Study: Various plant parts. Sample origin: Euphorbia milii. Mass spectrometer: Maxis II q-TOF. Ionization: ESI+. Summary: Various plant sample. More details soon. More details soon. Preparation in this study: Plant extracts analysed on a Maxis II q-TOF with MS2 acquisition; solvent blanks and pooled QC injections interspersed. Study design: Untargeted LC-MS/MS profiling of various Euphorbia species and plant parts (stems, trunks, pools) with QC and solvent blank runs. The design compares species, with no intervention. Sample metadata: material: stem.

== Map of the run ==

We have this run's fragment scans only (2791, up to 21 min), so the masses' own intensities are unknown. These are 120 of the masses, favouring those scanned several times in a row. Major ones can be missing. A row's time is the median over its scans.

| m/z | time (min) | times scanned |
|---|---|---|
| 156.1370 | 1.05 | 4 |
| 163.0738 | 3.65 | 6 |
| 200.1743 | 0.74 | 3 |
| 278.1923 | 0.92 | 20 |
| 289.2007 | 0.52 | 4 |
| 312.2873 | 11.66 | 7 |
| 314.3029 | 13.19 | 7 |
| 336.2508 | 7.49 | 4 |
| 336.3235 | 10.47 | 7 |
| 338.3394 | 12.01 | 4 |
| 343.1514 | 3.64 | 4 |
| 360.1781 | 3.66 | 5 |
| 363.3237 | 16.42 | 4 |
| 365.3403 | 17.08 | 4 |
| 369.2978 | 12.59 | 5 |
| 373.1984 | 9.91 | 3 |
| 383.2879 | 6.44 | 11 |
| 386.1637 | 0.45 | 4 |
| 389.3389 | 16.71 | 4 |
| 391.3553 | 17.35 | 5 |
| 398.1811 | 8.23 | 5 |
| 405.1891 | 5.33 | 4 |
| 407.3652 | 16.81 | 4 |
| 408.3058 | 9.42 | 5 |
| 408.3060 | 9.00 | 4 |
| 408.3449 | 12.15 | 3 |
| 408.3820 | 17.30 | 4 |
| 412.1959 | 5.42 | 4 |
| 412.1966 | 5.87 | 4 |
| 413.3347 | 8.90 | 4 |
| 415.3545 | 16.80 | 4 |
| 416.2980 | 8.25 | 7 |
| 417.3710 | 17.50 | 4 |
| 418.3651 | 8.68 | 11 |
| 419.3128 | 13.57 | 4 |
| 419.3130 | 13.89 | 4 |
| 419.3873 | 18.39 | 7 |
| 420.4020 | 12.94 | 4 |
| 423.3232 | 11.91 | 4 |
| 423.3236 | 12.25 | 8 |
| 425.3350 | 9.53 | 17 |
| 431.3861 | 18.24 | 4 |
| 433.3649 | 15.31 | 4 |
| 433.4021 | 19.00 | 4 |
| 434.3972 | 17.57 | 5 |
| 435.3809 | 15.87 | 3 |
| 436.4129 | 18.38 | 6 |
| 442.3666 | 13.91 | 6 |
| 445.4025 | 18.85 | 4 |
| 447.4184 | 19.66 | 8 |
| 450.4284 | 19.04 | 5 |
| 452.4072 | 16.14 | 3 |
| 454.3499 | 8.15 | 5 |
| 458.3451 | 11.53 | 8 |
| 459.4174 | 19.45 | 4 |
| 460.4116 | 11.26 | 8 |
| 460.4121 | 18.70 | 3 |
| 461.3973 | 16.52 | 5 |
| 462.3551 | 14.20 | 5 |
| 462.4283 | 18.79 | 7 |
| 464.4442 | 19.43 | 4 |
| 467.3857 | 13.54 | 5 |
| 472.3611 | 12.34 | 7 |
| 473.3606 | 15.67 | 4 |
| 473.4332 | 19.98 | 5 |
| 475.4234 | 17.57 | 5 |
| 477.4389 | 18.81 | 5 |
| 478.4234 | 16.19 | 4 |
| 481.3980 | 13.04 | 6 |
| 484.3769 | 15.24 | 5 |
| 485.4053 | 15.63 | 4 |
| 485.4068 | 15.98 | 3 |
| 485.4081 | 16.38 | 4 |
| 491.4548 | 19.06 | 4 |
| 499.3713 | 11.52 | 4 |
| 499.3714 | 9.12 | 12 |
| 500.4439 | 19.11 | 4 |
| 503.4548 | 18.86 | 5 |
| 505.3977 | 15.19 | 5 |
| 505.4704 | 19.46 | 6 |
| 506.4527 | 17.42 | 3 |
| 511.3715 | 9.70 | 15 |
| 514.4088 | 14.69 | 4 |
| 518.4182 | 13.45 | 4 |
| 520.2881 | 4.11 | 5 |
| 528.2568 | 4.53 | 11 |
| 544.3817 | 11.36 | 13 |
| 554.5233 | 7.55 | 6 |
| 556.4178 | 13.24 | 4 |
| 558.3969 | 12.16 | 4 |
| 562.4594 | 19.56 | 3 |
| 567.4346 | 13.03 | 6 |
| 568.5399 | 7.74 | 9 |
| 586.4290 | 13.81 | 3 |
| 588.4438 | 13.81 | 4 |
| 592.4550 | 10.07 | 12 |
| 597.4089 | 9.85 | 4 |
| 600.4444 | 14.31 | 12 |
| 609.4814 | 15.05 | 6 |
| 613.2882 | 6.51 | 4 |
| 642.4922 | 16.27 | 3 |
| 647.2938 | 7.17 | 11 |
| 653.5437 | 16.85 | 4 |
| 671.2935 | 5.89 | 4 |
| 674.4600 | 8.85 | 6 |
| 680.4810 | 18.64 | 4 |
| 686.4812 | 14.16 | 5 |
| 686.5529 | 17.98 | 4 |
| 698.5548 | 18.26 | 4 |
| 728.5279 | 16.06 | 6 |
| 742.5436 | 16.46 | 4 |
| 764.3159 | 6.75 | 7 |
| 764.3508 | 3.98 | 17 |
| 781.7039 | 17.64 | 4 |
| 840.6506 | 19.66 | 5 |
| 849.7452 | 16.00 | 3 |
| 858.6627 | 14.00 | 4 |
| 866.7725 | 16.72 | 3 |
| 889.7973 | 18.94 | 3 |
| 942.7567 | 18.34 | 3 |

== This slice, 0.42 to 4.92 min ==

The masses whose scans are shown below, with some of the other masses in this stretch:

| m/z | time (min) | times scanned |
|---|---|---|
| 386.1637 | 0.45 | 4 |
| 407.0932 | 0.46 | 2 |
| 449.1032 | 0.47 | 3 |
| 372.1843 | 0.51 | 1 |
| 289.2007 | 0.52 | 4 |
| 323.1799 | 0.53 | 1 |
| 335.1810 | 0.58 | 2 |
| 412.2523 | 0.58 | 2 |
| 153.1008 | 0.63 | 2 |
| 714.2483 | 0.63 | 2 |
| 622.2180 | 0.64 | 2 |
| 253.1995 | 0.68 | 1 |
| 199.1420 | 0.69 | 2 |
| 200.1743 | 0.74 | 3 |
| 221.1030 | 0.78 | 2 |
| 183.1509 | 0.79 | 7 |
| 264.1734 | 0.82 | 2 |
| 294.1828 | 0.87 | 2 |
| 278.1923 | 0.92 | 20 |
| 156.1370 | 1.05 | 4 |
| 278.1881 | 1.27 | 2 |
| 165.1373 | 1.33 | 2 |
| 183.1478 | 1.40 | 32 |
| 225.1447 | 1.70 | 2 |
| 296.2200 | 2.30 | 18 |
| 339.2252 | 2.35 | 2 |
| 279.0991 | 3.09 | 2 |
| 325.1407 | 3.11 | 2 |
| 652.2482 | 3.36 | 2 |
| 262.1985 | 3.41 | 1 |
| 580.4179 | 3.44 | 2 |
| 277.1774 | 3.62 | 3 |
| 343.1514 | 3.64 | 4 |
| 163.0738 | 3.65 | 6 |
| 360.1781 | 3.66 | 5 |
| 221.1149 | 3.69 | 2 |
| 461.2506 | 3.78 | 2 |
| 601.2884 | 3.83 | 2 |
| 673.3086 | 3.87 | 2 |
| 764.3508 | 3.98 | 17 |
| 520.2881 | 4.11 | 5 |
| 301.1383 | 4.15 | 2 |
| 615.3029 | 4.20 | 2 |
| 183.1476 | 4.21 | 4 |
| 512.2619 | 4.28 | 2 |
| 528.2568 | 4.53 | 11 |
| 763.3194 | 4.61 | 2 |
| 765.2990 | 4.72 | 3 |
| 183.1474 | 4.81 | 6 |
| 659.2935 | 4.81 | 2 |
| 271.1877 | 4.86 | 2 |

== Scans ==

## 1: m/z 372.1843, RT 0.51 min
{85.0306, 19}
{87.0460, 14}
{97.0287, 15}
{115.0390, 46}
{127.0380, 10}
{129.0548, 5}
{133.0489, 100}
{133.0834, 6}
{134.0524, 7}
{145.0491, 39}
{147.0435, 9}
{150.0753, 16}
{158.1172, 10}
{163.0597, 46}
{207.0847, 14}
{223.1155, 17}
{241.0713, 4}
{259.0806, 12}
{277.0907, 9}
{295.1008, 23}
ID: Ion C14H30NO10+, likely [M+NH4]+ of C14H26O10; structure open. Likely class: Organooxygen compounds.
Peak assignments: 295.1008: C11H19O9+; 277.0907: C11H17O8+; 259.0806: C11H15O7+; 241.0713: C11H13O6+; 223.1155: C9H19O6+; 207.0847: C8H15O6+; 163.0597: C6H11O5+; 158.1172: C8H16NO2+; 150.0753: C5H12NO4+; 147.0435: C9H7O2+; 145.0491: C6H9O4+; 133.0489: C5H9O4+; 129.0548: C6H9O3+; 127.0380: C6H7O3+; 115.0390: C5H7O3+; 97.0287: C5H5O2+
Ranked candidates for C14H26O10 [M+NH4]+: CCCOC1OC(COC2OCC(O)C(O)C2O)C(O)C(O)C1O: 16%; CC(C)OC1OC(COC2OCC(O)C(O)C2O)C(O)C(O)C1O: 4%; CC(C)OC1OC(COC2OCC(O)(CO)C2O)C(O)C(O)C1O: 3%; not listed: 77%

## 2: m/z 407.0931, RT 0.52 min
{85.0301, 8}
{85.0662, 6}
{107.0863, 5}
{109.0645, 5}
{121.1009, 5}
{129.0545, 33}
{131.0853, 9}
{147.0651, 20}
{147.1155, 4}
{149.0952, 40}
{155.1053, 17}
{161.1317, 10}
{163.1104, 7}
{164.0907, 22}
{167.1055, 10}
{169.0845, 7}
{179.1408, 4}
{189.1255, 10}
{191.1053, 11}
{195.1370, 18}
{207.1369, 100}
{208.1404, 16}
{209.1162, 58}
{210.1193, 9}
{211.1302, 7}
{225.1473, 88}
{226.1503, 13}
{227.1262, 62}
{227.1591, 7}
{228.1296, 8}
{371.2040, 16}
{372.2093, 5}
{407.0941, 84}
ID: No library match. No formula scored well. Small ions: 85.0662 C5H9O+, 85.0301 C4H5O2+.

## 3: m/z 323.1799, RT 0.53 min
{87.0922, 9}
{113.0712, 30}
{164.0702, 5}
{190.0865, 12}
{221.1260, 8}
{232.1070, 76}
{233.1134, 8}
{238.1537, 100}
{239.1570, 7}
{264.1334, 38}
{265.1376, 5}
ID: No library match. Tentative formulas, best first: C13H27N2O7+ 0.15. Small ions: 113.0712 C5H9N2O+, 87.0922 C4H11N2+.

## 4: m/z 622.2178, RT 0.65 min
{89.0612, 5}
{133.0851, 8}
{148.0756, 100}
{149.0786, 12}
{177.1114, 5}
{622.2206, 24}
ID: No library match. Tentative formulas, best first: C22H40NO19+ 0.38. Small ions: 89.0612 C4H9O2+.

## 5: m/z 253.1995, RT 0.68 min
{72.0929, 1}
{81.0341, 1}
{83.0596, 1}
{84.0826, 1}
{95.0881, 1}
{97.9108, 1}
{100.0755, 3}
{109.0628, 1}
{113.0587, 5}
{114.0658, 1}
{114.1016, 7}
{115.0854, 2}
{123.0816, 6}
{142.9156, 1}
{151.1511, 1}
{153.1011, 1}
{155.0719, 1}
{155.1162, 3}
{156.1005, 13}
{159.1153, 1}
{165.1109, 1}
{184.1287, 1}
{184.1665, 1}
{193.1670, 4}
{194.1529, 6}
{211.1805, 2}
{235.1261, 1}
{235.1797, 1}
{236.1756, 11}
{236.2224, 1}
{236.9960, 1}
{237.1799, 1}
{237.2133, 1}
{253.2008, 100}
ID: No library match. Tentative formulas, best first: C13H25N4O+ 0.76. The first would be C13H24N4O as [M+H]+. Assuming C13H25N4O+: assigned product ions: 236.1756 C13H22N3O+, 211.1805 C12H23N2O+, 194.1529 C12H20NO+, 155.1162 C8H15N2O+, 153.1011 C8H13N2O+, 123.0816 C8H11O+, 115.0854 C5H11N2O+, 114.1016 C5H12N3+, 114.0658 C4H8N3O+, 100.0755 C5H10NO+, 83.0596 C4H7N2+, 81.0341 C5H5O+.

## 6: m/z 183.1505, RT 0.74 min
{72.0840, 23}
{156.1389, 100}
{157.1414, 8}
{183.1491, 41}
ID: Ion C10H19N2O+, likely [M+H]+ of C10H18N2O; structure open.
Peak assignments: 183.1491: precursor; 156.1389: C9H18NO+

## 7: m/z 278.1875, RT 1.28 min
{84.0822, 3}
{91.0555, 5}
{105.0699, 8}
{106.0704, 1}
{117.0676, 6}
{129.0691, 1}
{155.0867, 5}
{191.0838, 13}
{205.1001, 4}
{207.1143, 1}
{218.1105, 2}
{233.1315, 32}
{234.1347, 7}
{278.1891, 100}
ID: Composition C20H24N+; not identified further. Likely class: Dibenzocycloheptenes.
Peak assignments: 278.1891: precursor; 233.1315: C18H17+; 207.1143: C16H15+; 205.1001: C16H13+; 191.0838: C15H11+; 155.0867: C12H11+; 129.0691: C10H9+; 105.0699: C8H9+; 91.0555: C7H7+; 84.0822: C5H10N+

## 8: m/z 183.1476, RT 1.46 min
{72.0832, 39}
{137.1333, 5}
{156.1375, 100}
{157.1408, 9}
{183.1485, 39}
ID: Ion C10H19N2O+, likely [M+H]+ of C10H18N2O; structure open.
Peak assignments: 183.1485: precursor; 156.1375: C9H18NO+
Ranked candidates: N-(1-cyano-2-methylpropyl)-3-methylbutanamide, CC(C)CC(=O)NC(C#N)C(C)C as [M+H]+: 8%; Valrocemide, CCCC(CCC)C(=O)NCC(N)=O as [M+H-H2O]+: 4%; N-(1-cyano-2-methylpropyl)-2,2-dimethylpropanamide, CC(C)C(C#N)NC(=O)C(C)(C)C as [M+H]+: 4%; not listed: 84%

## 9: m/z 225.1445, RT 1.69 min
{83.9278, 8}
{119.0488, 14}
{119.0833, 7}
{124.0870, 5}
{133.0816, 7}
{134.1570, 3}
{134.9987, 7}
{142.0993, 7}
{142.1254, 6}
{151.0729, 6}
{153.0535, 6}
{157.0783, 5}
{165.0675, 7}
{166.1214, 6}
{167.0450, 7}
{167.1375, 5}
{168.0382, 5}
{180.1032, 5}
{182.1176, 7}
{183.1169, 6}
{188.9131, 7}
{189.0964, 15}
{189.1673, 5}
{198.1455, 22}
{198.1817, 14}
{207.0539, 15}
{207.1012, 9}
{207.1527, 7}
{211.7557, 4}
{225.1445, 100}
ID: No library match. No formula scored well. Mass differences fit HCl to 189.1673.

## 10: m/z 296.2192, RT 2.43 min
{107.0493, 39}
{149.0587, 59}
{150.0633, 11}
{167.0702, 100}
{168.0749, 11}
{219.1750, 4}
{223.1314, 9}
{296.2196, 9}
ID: Tentative composition C17H30NO3+.
Peak assignments: 296.2196: precursor; 223.1314: C13H19O3+; 219.1750: C15H23O+; 167.0702: C9H11O3+; 149.0587: C9H9O2+; 107.0493: C7H7O+

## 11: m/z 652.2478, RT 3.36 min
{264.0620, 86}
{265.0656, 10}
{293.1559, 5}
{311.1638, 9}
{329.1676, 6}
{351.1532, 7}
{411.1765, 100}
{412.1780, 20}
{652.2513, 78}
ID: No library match. Tentative formulas, best first: C27H42NO17+ 0.22.

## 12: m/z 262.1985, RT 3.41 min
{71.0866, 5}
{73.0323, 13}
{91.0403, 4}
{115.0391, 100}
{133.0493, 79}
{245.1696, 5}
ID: Tentative composition C13H28NO4+. This ion alone may not settle the call.
Peak assignments: 133.0493: C5H9O4+; 115.0391: C5H7O3+; 91.0403: C3H7O3+; 71.0866: C5H11+

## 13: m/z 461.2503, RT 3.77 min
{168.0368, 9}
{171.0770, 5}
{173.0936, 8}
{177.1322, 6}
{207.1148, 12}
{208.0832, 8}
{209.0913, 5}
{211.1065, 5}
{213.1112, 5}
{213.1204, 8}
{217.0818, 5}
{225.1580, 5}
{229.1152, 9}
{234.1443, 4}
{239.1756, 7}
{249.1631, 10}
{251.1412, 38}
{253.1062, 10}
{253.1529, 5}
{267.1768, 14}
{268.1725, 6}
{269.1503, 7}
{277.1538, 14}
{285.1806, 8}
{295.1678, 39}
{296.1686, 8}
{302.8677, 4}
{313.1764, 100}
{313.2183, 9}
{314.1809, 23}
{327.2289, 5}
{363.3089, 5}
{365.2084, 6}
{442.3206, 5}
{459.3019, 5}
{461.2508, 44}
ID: Tentative composition C26H37O7+.
Peak assignments: 461.2508: precursor; 365.2084: C24H29O3+; 327.2289: C22H31O2+; 313.2183: C21H29O2+; 313.1764: C20H25O3+; 295.1678: C20H23O2+; 269.1503: C18H21O2+; 253.1062: C13H17O5+; 251.1412: C18H19O+; 249.1631: C19H21+; 213.1112: C11H17O4+; 207.1148: C16H15+

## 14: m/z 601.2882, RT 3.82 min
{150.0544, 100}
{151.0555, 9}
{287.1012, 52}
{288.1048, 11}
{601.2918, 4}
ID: Tentative composition C33H43O10+. What was isolated is the M+2 isotope of that ion.

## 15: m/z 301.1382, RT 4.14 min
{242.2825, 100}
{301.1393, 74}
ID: Tentative composition C16H22NaO4+. This ion alone may not settle the call. Some main peaks are unassigned, so the spectrum may be mixed.

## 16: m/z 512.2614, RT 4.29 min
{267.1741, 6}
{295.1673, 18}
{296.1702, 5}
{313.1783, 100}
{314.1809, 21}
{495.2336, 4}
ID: Tentative composition C29H38NO7+. This ion alone may not settle the call.
Peak assignments: 495.2336: C29H35O7+; 313.1783: C20H25O3+; 295.1673: C20H23O2+; 267.1741: C19H23O+

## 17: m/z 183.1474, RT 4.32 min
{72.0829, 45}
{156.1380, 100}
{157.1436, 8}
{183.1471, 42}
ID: Ion C10H19N2O+, likely [M+H]+ of C10H18N2O; structure open. A better scan would help confirm this.
Peak assignments: 183.1471: precursor; 156.1380: C9H18NO+
Ranked candidates: N-(1-cyano-2-methylpropyl)-3-methylbutanamide, CC(C)CC(=O)NC(C#N)C(C)C as [M+H]+: 7%; Valrocemide, CCCC(CCC)C(=O)NCC(N)=O as [M+H-H2O]+: 3%; N-(1-cyano-2-methylpropyl)-2,2-dimethylpropanamide, CC(C)C(C#N)NC(=O)C(C)(C)C as [M+H]+: 3%; not listed: 87%

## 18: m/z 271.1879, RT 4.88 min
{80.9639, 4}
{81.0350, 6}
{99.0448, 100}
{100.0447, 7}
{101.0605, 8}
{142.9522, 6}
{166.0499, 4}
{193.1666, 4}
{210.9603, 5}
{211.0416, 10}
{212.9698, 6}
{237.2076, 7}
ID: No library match. Tentative formulas, best first: C15H27O4+ 0.20. Small ions: 81.0350 C5H5O+.

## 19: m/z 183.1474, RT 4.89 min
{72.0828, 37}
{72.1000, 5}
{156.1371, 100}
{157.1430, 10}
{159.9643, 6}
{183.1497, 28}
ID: Ion C10H19N2O+, likely [M+H]+ of C10H18N2O; structure open. A better scan would help confirm this.
Peak assignments: 183.1497: precursor; 156.1371: C9H18NO+
Ranked candidates: N-(1-cyano-2-methylpropyl)-3-methylbutanamide, CC(C)CC(=O)NC(C#N)C(C)C as [M+H]+: 7%; Valrocemide, CCCC(CCC)C(=O)NCC(N)=O as [M+H-H2O]+: 4%; N-(1-cyano-2-methylpropyl)-2,2-dimethylpropanamide, CC(C)C(C#N)NC(=O)C(C)(C)C as [M+H]+: 3%; not listed: 86%

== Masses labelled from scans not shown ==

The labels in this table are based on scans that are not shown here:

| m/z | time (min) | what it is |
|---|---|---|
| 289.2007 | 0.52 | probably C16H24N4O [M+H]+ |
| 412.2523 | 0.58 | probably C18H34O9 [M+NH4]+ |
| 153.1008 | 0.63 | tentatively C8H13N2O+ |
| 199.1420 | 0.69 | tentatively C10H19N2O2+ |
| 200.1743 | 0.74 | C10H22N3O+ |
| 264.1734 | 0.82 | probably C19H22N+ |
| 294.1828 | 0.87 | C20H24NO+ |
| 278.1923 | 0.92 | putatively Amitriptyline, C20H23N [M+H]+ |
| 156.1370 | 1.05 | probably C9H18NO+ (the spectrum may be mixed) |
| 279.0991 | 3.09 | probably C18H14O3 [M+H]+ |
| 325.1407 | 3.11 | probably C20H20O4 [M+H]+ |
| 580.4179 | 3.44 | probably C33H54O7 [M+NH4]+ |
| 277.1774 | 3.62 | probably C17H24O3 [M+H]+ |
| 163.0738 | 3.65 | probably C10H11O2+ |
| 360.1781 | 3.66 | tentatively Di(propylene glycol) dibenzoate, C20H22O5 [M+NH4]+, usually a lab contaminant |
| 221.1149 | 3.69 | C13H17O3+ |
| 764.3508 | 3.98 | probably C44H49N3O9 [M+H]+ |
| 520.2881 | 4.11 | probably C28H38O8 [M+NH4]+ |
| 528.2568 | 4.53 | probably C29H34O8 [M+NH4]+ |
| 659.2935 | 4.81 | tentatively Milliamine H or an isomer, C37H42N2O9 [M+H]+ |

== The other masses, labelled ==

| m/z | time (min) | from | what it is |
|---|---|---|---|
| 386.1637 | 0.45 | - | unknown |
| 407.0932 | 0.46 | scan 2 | unknown |
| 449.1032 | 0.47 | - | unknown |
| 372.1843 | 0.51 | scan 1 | probably C14H26O10 [M+NH4]+ |
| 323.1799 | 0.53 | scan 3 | unknown |
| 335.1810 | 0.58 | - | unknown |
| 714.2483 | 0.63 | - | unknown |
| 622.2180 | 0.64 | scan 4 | unknown |
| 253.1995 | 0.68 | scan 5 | unknown |
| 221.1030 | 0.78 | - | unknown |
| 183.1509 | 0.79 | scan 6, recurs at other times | probably C10H18N2O [M+H]+ (perhaps background, or a peak's tail) |
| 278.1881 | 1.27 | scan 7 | C20H24N+ |
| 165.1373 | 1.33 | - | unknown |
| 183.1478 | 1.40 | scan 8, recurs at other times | probably C10H18N2O [M+H]+ (perhaps background, or a peak's tail) |
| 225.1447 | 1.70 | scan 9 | unknown |
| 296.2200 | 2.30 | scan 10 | tentatively C17H30NO3+ |
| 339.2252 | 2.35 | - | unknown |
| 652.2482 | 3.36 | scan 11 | unknown |
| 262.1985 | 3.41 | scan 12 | tentatively C13H28NO4+ |
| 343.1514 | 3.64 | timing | probably [M+H]+ of the molecule that gives 360.1781 (tentatively Di(propylene glycol) dibenzoate), usually a lab contaminant |
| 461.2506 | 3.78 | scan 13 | tentatively C26H37O7+ |
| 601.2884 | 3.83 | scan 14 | perhaps an isotope peak of C33H43O10+ |
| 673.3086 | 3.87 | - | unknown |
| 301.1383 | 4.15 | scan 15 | tentatively C16H22NaO4+ (the spectrum may be mixed) |
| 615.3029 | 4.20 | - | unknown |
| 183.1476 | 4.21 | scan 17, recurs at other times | probably C10H18N2O [M+H]+ (perhaps background, or a peak's tail) |
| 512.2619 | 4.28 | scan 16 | tentatively C29H38NO7+ |
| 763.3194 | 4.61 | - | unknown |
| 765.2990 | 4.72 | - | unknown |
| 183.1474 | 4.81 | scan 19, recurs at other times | probably C10H18N2O [M+H]+ (perhaps background, or a peak's tail) |
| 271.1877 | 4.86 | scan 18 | unknown |

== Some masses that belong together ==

- At 3.66 min, 2 masses probably come from one molecule, tentatively Di(propylene glycol) dibenzoate (C20H22O5), usually a lab contaminant: 360.1781 [M+NH4]+ and 343.1514 [M+H]+.